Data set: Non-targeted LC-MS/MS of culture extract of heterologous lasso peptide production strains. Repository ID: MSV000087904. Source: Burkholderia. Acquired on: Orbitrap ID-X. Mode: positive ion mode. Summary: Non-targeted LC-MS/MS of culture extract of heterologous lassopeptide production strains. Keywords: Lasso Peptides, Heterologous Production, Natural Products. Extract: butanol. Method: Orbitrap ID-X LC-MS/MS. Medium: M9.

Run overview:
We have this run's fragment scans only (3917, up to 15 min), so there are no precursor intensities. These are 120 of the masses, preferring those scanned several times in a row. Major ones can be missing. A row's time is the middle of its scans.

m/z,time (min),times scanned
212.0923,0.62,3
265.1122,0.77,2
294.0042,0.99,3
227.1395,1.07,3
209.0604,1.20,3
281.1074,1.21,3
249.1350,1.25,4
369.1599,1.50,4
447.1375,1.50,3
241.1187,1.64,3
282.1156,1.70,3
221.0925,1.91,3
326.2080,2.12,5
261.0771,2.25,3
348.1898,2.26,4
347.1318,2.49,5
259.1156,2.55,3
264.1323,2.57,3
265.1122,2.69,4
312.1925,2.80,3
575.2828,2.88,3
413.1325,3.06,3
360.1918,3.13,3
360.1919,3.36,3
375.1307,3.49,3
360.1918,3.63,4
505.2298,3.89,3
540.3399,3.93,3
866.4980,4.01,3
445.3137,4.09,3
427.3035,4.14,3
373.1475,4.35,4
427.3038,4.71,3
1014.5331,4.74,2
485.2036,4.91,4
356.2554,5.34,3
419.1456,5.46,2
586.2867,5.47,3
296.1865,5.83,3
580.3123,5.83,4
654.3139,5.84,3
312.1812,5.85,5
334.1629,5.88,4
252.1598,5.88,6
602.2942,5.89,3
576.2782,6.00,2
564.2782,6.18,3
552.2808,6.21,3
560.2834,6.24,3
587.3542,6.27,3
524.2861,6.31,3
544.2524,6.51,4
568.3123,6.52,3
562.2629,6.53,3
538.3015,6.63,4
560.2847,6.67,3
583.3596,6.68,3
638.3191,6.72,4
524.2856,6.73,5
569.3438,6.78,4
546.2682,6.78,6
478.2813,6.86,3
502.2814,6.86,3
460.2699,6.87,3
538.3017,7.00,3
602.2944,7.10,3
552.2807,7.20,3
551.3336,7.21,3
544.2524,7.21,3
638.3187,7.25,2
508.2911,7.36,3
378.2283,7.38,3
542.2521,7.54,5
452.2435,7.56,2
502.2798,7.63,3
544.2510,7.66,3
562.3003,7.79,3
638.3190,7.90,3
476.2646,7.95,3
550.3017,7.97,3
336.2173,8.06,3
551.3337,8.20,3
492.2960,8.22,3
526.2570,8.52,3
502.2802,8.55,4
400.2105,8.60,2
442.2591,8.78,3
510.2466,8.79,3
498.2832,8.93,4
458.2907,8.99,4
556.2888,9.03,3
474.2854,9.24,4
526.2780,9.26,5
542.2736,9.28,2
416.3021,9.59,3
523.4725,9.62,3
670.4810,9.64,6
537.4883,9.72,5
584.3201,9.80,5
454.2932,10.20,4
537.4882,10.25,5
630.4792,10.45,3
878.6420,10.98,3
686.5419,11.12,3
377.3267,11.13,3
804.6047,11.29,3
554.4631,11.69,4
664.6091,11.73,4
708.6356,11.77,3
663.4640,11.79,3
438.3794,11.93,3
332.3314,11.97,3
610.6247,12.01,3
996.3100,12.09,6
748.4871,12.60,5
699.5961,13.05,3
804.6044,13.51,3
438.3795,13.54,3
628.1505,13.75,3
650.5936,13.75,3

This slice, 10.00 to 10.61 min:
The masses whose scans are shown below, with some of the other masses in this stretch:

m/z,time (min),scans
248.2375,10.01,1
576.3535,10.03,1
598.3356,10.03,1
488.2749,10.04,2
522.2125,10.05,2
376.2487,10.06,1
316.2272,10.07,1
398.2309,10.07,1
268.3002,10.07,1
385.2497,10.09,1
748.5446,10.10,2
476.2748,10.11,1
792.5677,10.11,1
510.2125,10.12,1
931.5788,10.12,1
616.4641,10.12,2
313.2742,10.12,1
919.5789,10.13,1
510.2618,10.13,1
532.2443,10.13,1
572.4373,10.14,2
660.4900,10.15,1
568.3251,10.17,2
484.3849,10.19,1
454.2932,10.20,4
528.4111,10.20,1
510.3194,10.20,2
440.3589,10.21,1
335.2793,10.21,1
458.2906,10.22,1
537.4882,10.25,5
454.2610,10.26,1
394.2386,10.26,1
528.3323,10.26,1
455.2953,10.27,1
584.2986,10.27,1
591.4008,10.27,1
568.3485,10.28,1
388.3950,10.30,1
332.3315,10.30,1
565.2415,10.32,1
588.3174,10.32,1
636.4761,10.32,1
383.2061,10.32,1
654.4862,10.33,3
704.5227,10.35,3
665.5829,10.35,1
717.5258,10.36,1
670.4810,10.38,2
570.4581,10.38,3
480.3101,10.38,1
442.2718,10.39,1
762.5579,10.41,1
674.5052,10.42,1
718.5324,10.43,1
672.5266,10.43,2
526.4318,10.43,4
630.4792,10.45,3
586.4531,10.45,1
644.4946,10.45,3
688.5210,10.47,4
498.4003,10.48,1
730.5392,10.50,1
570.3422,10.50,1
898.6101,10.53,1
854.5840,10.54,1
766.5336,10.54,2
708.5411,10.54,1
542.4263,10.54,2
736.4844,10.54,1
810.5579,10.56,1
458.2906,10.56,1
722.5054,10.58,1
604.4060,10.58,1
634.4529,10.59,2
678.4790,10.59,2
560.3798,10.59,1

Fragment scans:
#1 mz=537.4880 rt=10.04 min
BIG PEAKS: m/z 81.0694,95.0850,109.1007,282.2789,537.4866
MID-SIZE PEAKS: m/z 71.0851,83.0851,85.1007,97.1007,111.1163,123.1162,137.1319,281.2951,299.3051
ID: Low-mass fragments fit 137.1319 C10H17+, 123.1162 C9H15+, 111.1163 C8H15+, 109.1007 C8H13+, 97.1007 C7H13+, 95.0850 C7H11+, 85.1007 C6H13+, 83.0851 C6H11+, 81.0694 C6H9+, 71.0851 C5H11+.

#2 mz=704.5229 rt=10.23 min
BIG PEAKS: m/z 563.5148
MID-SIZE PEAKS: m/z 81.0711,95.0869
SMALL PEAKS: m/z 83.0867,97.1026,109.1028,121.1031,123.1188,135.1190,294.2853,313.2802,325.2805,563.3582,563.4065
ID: The ion is C38H75NO8P+. (p = 0.91).
Peaks:
563.5148 C33H72O4P+

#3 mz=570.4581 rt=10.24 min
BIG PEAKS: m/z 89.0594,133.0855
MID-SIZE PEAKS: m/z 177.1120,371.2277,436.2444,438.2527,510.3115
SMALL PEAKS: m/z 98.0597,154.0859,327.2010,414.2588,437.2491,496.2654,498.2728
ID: Ion C29H64NO9+, likely [M+NH4]+ of C29H60O9; structure open. (p = 0.91).
Structure candidates for C29H60O9 [M+NH4]+, most likely first:
CCCCCCCCCCCC(C)OCCOCCOCCOCCOCCOCCOCCOCCO (26%)
CCCCCCCCCCCCCOCCOCCOCCOCCOCCOCCOCCOCCO (14%)
CCCCCCCCCCC(CC)OCCOCCOCCOCCOCCOCCOCCOCCO (in silico) (4%)
CCCCCCC(CCCCCC)OCCOCCOCCOCCOCCOCCOCCOCCO (in silico) (3%)
not listed (53%)
Peaks:
371.2277 C16H35O9+
327.2010 C14H31O8+
177.1120 C8H17O4+
154.0859 C8H12NO2+
133.0855 C6H13O3+
89.0594 C4H9O2+

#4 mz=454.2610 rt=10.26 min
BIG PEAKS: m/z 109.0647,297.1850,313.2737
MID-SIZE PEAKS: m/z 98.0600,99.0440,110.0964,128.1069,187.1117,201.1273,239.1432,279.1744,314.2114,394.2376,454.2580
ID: Neutral losses: C2H4O2 to 394.2376. Low-mass fragments fit 128.1069 C7H14NO+, 110.0964 C7H12N+, 109.0647 C7H9O+, 99.0440 C5H7O2+, 98.0600 C5H8NO+.

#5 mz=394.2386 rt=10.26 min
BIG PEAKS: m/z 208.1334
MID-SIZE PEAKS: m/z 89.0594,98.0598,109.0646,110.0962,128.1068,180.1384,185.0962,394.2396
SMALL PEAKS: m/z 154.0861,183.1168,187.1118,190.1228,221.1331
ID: Candidate ion formulas, none certain: C25H32NO3+ 0.90. If C25H32NO3+: fragment formulas: 221.1331 C17H17+, 208.1334 C12H18NO2+, 190.1228 C12H16NO+, 187.1118 C13H15O+, 185.0962 C13H13O+, 183.1168 C14H15+, 180.1384 C11H18NO+, 154.0861 C8H12NO2+, 128.1068 C7H14NO+, 110.0962 C7H12N+, 109.0646 C7H9O+, 98.0598 C5H8NO+.

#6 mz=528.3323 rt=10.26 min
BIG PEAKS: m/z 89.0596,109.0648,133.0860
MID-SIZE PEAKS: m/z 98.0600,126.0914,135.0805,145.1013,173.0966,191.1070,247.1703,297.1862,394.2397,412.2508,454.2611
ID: Low-mass fragments fit 145.1013 C11H13+, 135.0805 C9H11O+, 133.0860 C6H13O3+, 126.0914 C7H12NO+, 109.0648 C7H9O+, 98.0600 C5H8NO+, 89.0596 C4H9O2+. Possible markers: 133.0860 (polyethylene glycol unit), 89.0596 (polyethylene glycol unit).

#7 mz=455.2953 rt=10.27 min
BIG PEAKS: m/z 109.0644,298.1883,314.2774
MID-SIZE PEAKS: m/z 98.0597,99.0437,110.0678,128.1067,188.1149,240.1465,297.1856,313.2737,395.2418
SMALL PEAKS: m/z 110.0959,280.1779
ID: Tentative composition C21H45NO7P+. What was isolated is the M+1 isotope of that ion.

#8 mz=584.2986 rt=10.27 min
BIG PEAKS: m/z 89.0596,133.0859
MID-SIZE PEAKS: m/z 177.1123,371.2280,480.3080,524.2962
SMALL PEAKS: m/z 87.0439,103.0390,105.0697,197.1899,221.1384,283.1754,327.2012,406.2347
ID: Candidate ion formulas, none certain: C29H47NO9P+ 0.62. If C29H47NO9P+: assigned product ions: 406.2347 C19H37NO6P+, 197.1899 C13H25O+, 177.1123 C8H17O4+, 133.0859 C6H13O3+, 89.0596 C4H9O2+, 87.0439 C4H7O2+.

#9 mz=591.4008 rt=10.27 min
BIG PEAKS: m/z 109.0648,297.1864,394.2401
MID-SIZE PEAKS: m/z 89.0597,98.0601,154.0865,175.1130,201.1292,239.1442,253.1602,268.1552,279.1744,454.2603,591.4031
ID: Low-mass fragments fit 154.0865 C8H12NO2+, 109.0648 C7H9O+, 98.0601 C5H8NO+, 89.0597 C4H9O2+. Possible markers: 89.0597 (polyethylene glycol unit).

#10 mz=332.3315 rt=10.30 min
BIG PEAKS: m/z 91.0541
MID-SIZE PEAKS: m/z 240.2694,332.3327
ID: Benzyl-dimethyl-tetradecylammonium, CCCCCCCCCCCCCC[N+](C)(C)Cc1ccccc1 or a close isomer (C23H42N, [M]+). (p = 0.96).
Structure candidates for C23H42N [M]+, most likely first:
Benzyl-dimethyl-tetradecylammonium, CCCCCCCCCCCCCC[N+](C)(C)Cc1ccccc1 (49%)
not listed (51%)
Peaks:
332.3327 C23H42N+ (precursor)
240.2694 C16H34N+ loss of C7H8
91.0541 C7H7+

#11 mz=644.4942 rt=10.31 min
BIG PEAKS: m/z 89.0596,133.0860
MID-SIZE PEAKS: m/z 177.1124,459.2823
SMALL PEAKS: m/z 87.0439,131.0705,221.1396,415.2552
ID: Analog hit: Polidocanol | CCCCCCCCCCCCOCCOCCOCCOCCOCCOCCOCCOCCOCCO | [M+NH4]+ | delta +44.0262 | +C2H4O. Formula C32H66O11, [M+NH4]+. The scaffold is a hypothesis.
Peaks:
415.2552 C18H39O10+
177.1124 C8H17O4+
133.0860 C6H13O3+
131.0705 C6H11O3+
89.0596 C4H9O2+
87.0439 C4H7O2+

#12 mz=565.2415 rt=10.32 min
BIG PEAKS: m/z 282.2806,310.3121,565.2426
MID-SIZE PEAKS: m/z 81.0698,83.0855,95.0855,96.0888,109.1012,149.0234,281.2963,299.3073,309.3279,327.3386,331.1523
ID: Low-mass fragments fit 109.1012 C8H13+, 95.0855 C7H11+, 83.0855 C6H11+, 81.0698 C6H9+.

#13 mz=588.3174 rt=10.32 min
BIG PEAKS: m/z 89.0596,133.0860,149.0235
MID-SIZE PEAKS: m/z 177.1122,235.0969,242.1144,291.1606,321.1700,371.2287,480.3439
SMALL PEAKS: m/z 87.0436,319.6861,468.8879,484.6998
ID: Candidate ion formulas, none certain: C30H47NNaO9+ 0.09. Low-mass fragments fit 133.0860 C6H13O3+, 89.0596 C4H9O2+, 87.0436 C4H7O2+. Possible markers: 133.0860 (polyethylene glycol unit), 89.0596 (polyethylene glycol unit).

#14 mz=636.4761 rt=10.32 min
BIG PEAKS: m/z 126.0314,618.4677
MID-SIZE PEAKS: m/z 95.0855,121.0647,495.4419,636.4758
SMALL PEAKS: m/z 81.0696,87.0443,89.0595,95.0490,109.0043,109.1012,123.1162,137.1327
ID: Tentative composition C37H67NO5P+. Another ion of the same compound would help confirm this.

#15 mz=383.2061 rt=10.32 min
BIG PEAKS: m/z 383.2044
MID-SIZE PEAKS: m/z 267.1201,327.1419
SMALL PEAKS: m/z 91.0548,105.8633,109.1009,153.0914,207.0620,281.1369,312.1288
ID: Tentatively Tributyl citrate, CCCCOC(=O)CC(O)(CC(=O)OCCCC)C(=O)OCCCC (C18H32O7, [M+Na]+). (p = 0.66).
Structure candidates for C18H32O7 [M+Na]+, most likely first:
Tributyl citrate, CCCCOC(=O)CC(O)(CC(=O)OCCCC)C(=O)OCCCC (66%)
tris(2-methylpropyl) 2-hydroxypropane-1,2,3-tricarboxylate, CC(C)COC(=O)CC(O)(CC(=O)OCC(C)C)C(=O)OCC(C)C (18%)
not listed (16%)
Peaks:
383.2044 C18H32NaO7+ (precursor)
327.1419 C14H24NaO7+ loss of C4H8
267.1201 C12H20NaO5+
207.0620 C9H12NaO4+
153.0914 C9H13O2+
109.1009 C8H13+
91.0548 C7H7+

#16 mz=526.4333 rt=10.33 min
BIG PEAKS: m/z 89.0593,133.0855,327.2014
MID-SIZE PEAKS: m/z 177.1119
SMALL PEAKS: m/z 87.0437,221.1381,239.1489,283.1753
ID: Ion C27H60NO8+, likely [M+NH4]+ of C27H56O8; structure open. (p = 0.99). Likely class: Organooxygen compounds.
Structure candidates for C27H56O8 [M+NH4]+, most likely first:
CCCCCCCCCCCCCOCCOCCOCCOCCOCCOCCOCCO (19%)
CCCCCCCCCCCC(C)OCCOCCOCCOCCOCCOCCOCCO (in silico) (10%)
not listed (71%)
Peaks:
327.2014 C14H31O8+
239.1489 C10H23O6+

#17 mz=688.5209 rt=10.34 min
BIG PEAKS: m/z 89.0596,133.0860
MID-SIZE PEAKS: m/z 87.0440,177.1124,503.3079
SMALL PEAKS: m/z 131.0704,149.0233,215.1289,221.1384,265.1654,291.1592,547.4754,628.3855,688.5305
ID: Ion C34H74NO12+, likely [M+NH4]+ of C34H70O12; structure open. (p = 0.89).
Structure candidates for C34H70O12 [M+NH4]+, most likely first:
CCCCCCCCCCCCOCCOCCOCCOCCOCCOCCOCCOCCOCCOCCOCCO (36%)
CCCCCCCCCCC(C)OCCOCCOCCOCCOCCOCCOCCOCCOCCOCCOCCO (in silico) (4%)
not listed (60%)
Peaks:
503.3079 C22H47O12+
221.1384 C10H21O5+
177.1124 C8H17O4+
149.0233 C8H5O3+
133.0860 C6H13O3+
89.0596 C4H9O2+
87.0440 C4H7O2+

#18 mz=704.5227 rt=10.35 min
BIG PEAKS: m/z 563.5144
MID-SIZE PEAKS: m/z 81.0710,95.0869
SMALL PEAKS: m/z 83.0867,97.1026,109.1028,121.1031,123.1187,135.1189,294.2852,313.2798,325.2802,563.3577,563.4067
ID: The ion is C38H75NO8P+. (p = 0.91). Likely class: Glycerophospholipids.
Peaks:
563.5144 C33H72O4P+

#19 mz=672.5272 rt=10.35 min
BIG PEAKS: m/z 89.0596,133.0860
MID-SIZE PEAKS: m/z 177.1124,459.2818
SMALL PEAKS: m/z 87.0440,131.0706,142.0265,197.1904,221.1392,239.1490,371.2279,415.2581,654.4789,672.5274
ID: Ion C34H74NO11+, likely [M+NH4]+ of C34H70O11; structure open. (p = 0.93). Likely class: Organooxygen compounds.
Structure candidates for C34H70O11 [M+NH4]+, most likely first:
CCCCCCCCCCCCCCOCCOCCOCCOCCOCCOCCOCCOCCOCCOCCO (28%)
CCCCCCCCCCCCC(C)OCCOCCOCCOCCOCCOCCOCCOCCOCCOCCO (in silico) (5%)
not listed (67%)
Peaks:
672.5274 C34H74NO11+ (precursor)
459.2818 C20H43O11+
177.1124 C8H17O4+
133.0860 C6H13O3+
89.0596 C4H9O2+
87.0440 C4H7O2+

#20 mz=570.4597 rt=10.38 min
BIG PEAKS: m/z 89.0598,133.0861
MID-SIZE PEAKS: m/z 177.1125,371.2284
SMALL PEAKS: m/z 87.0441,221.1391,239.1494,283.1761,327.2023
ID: Ion C29H64NO9+, likely [M+NH4]+ of C29H60O9; structure open. (p = 0.96). Likely class: Organooxygen compounds.
Structure candidates for C29H60O9 [M+NH4]+, most likely first:
CCCCCCCCCCCC(C)OCCOCCOCCOCCOCCOCCOCCOCCO (26%)
CCCCCCCCCCCCCOCCOCCOCCOCCOCCOCCOCCOCCO (14%)
CCCCCCCCCCC(CC)OCCOCCOCCOCCOCCOCCOCCOCCO (in silico) (4%)
CCCCCCC(CCCCCC)OCCOCCOCCOCCOCCOCCOCCOCCO (in silico) (3%)
not listed (53%)
Peaks:
371.2284 C16H35O9+
283.1761 C12H27O7+
177.1125 C8H17O4+
133.0861 C6H13O3+
89.0598 C4H9O2+

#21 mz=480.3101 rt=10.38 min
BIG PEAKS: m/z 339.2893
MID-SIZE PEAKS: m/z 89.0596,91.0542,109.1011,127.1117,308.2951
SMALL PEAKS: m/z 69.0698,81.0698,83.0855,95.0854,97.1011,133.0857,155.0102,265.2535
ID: [M+H]+ of LPE 18:1, C23H46NO7P (rule-based lipid annotation).
Peaks:
339.2893 C21H39O3+
308.2951 C20H38NO+
265.2535 C18H33O+
155.0102 C3H8O5P+
133.0857 C6H13O3+
127.1117 C8H15O+
109.1011 C8H13+
95.0854 C7H11+
91.0542 C7H7+
89.0596 C4H9O2+
83.0855 C6H11+
81.0698 C6H9+
69.0698 C5H9+

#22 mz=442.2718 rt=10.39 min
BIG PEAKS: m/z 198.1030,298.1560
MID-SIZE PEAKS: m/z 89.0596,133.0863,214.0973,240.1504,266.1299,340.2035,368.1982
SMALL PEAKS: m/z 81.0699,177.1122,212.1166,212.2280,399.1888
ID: Candidate ion formulas, none certain: C23H41NO5P+ 0.57. The first would be C23H40NO5P as [M+H]+. If C23H41NO5P+: fragment formulas: 368.1982 C19H31NO4P+, 340.2035 C18H31NO3P+, 298.1560 C15H25NO3P+, 81.0699 C6H9+.

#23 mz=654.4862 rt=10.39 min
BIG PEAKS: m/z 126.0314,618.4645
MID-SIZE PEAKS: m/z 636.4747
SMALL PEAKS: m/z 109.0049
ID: Ion C37H69NO6P+, likely [M+H]+ of C37H68NO6P; structure open. (p = 0.72).
Structure candidates for C37H68NO6P [M+H]+, most likely first:
CC(CCC(O)C(O)C(O)COP(=O)(O)CCN)C1CCC2(C)C1CCC1(C)C2CCC2C3(C)CCCC(C)(C)C3CCC21C (in silico) (14%)
not listed (86%)
Peaks:
636.4747 C37H67NO5P+ loss of H2O
618.4645 C37H65NO4P+ loss of 2 H2O
126.0314 C2H9NO3P+
109.0049 C2H6O3P+

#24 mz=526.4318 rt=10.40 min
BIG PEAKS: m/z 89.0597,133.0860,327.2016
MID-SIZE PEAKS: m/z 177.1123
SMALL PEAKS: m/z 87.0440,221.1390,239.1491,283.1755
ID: Ion C27H60NO8+, likely [M+NH4]+ of C27H56O8; structure open. (p = 0.99). Likely class: Organooxygen compounds.
Structure candidates for C27H56O8 [M+NH4]+, most likely first:
CCCCCCCCCCCCCOCCOCCOCCOCCOCCOCCOCCO (19%)
CCCCCCCCCCCC(C)OCCOCCOCCOCCOCCOCCOCCO (in silico) (10%)
not listed (71%)
Peaks:
327.2016 C14H31O8+
283.1755 C12H27O7+

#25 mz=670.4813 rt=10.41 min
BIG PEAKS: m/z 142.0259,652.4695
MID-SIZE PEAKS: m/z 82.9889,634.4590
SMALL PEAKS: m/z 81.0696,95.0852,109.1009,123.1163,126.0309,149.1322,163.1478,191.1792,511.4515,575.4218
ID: Formula C37H68NO7P ([M+H]+), rings plus double bonds: 5. No structure assigned.
Peaks:
652.4695 C37H67NO6P+ loss of H2O
634.4590 C37H65NO5P+ loss of 2 H2O
575.4218 C35H60O4P+
511.4515 C35H59O2+
191.1792 C14H23+
163.1478 C12H19+
149.1322 C11H17+
142.0259 C2H9NO4P+
126.0309 C2H9NO3P+
109.1009 C8H13+
95.0852 C7H11+
82.9889 H4O3P+

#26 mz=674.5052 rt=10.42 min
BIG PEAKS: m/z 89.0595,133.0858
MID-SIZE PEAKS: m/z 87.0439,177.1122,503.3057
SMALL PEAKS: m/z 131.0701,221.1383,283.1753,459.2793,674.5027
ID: Ion C33H72NO12+, likely [M+NH4]+ of C33H68O12; structure open. (p = 0.95).
Structure candidates for C33H68O12 [M+NH4]+, most likely first:
CCCCCCCCCCCOCCOCCOCCOCCOCCOCCOCCOCCOCCOCCOCCO (26%)
CCCCCCCCCC(C)OCCOCCOCCOCCOCCOCCOCCOCCOCCOCCOCCO (in silico) (4%)
not listed (70%)
Peaks:
674.5027 C33H72NO12+ (precursor)
503.3057 C22H47O12+
177.1122 C8H17O4+
133.0858 C6H13O3+
89.0595 C4H9O2+
87.0439 C4H7O2+

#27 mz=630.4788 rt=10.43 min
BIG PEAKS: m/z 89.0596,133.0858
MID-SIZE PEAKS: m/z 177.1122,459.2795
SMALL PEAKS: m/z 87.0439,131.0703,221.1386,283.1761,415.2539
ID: Ion C31H68NO11+, likely [M+NH4]+ of C31H64O11; structure open. (p = 0.99).
Structure candidates for C31H64O11 [M+NH4]+, most likely first:
CCCCCCCCCCCOCCOCCOCCOCCOCCOCCOCCOCCOCCOCCO (13%)
CCCCCCCCCC(C)OCCOCCOCCOCCOCCOCCOCCOCCOCCOCCO (in silico) (3%)
not listed (84%)
Peaks:
459.2795 C20H43O11+
177.1122 C8H17O4+
133.0858 C6H13O3+
89.0596 C4H9O2+
87.0439 C4H7O2+

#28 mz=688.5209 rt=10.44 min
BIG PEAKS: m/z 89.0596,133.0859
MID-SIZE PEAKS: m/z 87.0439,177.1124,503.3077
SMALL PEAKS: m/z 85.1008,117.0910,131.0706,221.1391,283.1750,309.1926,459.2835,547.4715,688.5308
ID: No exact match. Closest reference: Polidocanol, CCCCCCCCCCCCOCCOCCOCCOCCOCCOCCOCCOCCOCCO ([M+NH4]+ 600.4681), shifted by +88.0524 (+C4H8O2). Formula C34H70O12, [M+NH4]+. The scaffold is a hypothesis.
Peaks:
503.3077 C22H47O12+
283.1750 C12H27O7+
221.1391 C10H21O5+
177.1124 C8H17O4+
133.0859 C6H13O3+
131.0706 C6H11O3+
117.0910 C6H13O2+
89.0596 C4H9O2+
87.0439 C4H7O2+
85.1008 C6H13+

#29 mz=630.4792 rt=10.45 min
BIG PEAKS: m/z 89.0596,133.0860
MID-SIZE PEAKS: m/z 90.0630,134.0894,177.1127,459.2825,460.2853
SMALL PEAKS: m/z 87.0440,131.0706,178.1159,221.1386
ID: Ion C31H68NO11+, likely [M+NH4]+ of C31H64O11; structure open. (p = 0.92). Likely class: Organooxygen compounds.
Structure candidates for C31H64O11 [M+NH4]+, most likely first:
CCCCCCCCCCCOCCOCCOCCOCCOCCOCCOCCOCCOCCOCCO (25%)
CCCCCC(CCCCC)OCCOCCOCCOCCOCCOCCOCCOCCOCCOCCO (10%)
CCCCCCCCCC(C)OCCOCCOCCOCCOCCOCCOCCOCCOCCOCCO (in silico) (3%)
not listed (62%)
Peaks:
177.1127 C8H17O4+
133.0860 C6H13O3+
89.0596 C4H9O2+
87.0440 C4H7O2+

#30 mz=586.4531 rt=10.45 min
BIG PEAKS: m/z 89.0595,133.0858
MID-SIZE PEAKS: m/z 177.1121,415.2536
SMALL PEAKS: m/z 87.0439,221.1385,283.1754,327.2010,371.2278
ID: Ion C29H64NO10+, likely [M+NH4]+ of C29H60O10; structure open. (p = 0.97). Likely class: Organooxygen compounds.
Structure candidates for C29H60O10 [M+NH4]+, most likely first:
CCCCCCCCCCCOCCOCCOCCOCCOCCOCCOCCOCCOCCO (17%)
CCCCCCCCCC(C)OCCOCCOCCOCCOCCOCCOCCOCCOCCO (in silico) (5%)
not listed (78%)
Peaks:
415.2536 C18H39O10+
371.2278 C16H35O9+
177.1121 C8H17O4+
133.0858 C6H13O3+
89.0595 C4H9O2+
87.0439 C4H7O2+

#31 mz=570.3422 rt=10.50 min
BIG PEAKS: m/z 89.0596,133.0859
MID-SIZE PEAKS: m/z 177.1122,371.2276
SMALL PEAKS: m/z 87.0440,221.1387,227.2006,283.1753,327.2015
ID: Candidate ion formulas, none certain: C26H53NO10P+ 0.35. Low-mass fragments fit 133.0859 C6H13O3+, 89.0596 C4H9O2+, 87.0440 C4H7O2+. Possible markers: 133.0859 (polyethylene glycol unit), 89.0596 (polyethylene glycol unit).

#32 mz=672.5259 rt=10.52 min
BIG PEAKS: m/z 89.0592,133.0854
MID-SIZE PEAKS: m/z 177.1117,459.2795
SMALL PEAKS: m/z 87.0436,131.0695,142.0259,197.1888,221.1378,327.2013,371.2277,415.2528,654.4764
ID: Ion C34H74NO11+, likely [M+NH4]+ of C34H70O11; structure open. (p = 0.93).
Structure candidates for C34H70O11 [M+NH4]+, most likely first:
CCCCCCCCCCCCCCOCCOCCOCCOCCOCCOCCOCCOCCOCCOCCO (28%)
CCCCCCCCCCCCC(C)OCCOCCOCCOCCOCCOCCOCCOCCOCCOCCO (in silico) (5%)
not listed (67%)
Peaks:
459.2795 C20H43O11+
177.1117 C8H17O4+
133.0854 C6H13O3+
89.0592 C4H9O2+
87.0436 C4H7O2+

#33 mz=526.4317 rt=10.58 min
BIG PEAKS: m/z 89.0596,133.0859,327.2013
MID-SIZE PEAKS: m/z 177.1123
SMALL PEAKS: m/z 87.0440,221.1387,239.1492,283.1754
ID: Ion C27H60NO8+, likely [M+NH4]+ of C27H56O8; structure open. (p = 0.99).
Structure candidates for C27H56O8 [M+NH4]+, most likely first:
CCCCCCCCCCCCCOCCOCCOCCOCCOCCOCCOCCO (19%)
CCCCCCCCCCCC(C)OCCOCCOCCOCCOCCOCCOCCO (in silico) (10%)
not listed (71%)
Peaks:
327.2013 C14H31O8+
283.1754 C12H27O7+
239.1492 C10H23O6+

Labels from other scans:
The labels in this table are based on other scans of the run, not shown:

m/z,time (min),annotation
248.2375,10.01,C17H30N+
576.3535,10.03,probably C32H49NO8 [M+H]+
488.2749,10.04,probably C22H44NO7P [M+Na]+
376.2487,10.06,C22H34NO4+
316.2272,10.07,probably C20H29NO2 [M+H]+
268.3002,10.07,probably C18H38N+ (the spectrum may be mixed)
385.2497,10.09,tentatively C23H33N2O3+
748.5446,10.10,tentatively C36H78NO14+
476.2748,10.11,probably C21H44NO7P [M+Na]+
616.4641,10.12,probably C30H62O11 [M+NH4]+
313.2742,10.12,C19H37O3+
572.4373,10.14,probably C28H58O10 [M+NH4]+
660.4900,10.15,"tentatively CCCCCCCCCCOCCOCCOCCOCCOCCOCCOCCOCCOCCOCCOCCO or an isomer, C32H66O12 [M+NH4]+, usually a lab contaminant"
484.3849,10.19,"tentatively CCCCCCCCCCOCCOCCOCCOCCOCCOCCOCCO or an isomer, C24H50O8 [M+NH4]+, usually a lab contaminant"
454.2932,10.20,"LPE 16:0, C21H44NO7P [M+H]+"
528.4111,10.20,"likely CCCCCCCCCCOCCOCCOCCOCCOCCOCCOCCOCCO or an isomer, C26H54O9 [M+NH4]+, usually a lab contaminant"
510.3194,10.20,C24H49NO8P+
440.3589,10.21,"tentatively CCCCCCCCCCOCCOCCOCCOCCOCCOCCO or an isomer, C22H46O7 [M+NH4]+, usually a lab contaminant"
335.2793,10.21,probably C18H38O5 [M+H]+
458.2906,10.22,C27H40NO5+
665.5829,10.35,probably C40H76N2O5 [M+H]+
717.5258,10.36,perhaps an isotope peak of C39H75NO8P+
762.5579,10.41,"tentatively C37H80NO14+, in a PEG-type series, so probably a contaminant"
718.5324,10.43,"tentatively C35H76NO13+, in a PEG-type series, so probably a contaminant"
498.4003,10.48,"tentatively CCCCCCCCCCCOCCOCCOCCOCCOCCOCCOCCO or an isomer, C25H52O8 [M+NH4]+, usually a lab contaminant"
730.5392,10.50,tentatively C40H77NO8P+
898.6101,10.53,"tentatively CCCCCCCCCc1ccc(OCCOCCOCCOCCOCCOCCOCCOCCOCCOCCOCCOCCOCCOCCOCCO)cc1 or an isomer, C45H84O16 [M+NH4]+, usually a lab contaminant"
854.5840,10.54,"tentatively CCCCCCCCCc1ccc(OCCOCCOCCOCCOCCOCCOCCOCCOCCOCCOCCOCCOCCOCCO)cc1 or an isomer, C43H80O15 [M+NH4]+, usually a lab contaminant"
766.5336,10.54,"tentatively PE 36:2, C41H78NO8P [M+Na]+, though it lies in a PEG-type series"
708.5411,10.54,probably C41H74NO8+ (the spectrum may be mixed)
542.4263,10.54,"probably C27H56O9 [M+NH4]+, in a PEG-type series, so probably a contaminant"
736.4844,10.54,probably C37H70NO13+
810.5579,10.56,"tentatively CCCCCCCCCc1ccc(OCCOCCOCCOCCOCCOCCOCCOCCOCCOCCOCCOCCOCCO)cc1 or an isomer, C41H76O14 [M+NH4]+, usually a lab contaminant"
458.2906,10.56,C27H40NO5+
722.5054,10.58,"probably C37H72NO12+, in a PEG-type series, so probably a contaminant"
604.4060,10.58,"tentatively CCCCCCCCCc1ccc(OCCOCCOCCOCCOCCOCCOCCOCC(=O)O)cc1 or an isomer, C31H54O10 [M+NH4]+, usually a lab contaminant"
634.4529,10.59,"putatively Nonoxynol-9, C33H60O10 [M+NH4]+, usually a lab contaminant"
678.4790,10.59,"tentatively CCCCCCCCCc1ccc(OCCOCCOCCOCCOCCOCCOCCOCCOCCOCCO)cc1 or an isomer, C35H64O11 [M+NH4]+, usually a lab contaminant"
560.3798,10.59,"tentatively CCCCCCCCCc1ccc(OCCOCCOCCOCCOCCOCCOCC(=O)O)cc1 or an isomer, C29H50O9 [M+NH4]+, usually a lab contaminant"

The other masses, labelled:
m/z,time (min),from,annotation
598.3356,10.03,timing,probably [M+Na]+ of the molecule that gives 576.3535 (C32H49NO8)
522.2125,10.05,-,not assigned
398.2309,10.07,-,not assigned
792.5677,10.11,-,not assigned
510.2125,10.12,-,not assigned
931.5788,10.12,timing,probably [2M+H]+ of the molecule that gives 488.2749 (C22H44NO7P)
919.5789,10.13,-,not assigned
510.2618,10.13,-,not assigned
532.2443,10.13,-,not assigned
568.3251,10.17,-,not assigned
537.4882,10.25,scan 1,not assigned
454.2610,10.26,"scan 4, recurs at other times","not assigned (perhaps background, or a peak's tail)"
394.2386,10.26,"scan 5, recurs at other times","not assigned (perhaps background, or a peak's tail)"
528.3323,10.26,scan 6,not assigned
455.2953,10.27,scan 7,perhaps an isotope peak of C21H45NO7P+
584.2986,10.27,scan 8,not assigned
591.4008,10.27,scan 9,not assigned
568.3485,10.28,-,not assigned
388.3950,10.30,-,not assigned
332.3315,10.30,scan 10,"Benzyl-dimethyl-tetradecylammonium or an isomer, C23H42N [M]+, usually a lab contaminant"
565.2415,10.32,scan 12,not assigned
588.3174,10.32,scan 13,not assigned
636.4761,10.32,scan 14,tentatively C37H67NO5P+
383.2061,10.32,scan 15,"tentatively Tributyl citrate, C18H32O7 [M+Na]+, usually a lab contaminant"
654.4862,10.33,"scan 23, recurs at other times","probably C37H68NO6P [M+H]+ (perhaps background, or a peak's tail)"
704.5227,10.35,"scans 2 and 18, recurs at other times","C38H75NO8P+ (perhaps background, or a peak's tail)"
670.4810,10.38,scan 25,probably C37H68NO7P [M+H]+
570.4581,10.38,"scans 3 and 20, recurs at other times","probably C29H60O9 [M+NH4]+ (perhaps background, or a peak's tail)"
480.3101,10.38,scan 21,"LPE 18:1, C23H46NO7P [M+H]+"
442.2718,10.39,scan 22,not assigned
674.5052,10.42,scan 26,"probably C33H68O12 [M+NH4]+, in a PEG-type series, so probably a contaminant"
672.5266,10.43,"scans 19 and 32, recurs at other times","probably C34H70O11 [M+NH4]+ (perhaps background, or a peak's tail)"
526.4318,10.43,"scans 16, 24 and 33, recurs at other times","probably C27H56O8 [M+NH4]+ (perhaps background, or a peak's tail)"
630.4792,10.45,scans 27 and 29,"probably C31H64O11 [M+NH4]+, in a PEG-type series, so probably a contaminant"
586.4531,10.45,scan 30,"probably C29H60O10 [M+NH4]+, in a PEG-type series, so probably a contaminant"
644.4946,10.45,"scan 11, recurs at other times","probably C32H66O11 [M+NH4]+ (perhaps background, or a peak's tail)"
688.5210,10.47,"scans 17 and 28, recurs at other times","probably C34H70O12 [M+NH4]+ (perhaps background, or a peak's tail)"
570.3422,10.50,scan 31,not assigned

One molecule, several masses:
- At 10.03 min, 2 masses probably come from one molecule, C32H49NO8: 576.3535 [M+H]+ and 598.3356 [M+Na]+.
- At 10.04 min, 2 masses probably come from one molecule, C22H44NO7P: 488.2749 [M+Na]+ and 931.5788 [2M+H]+.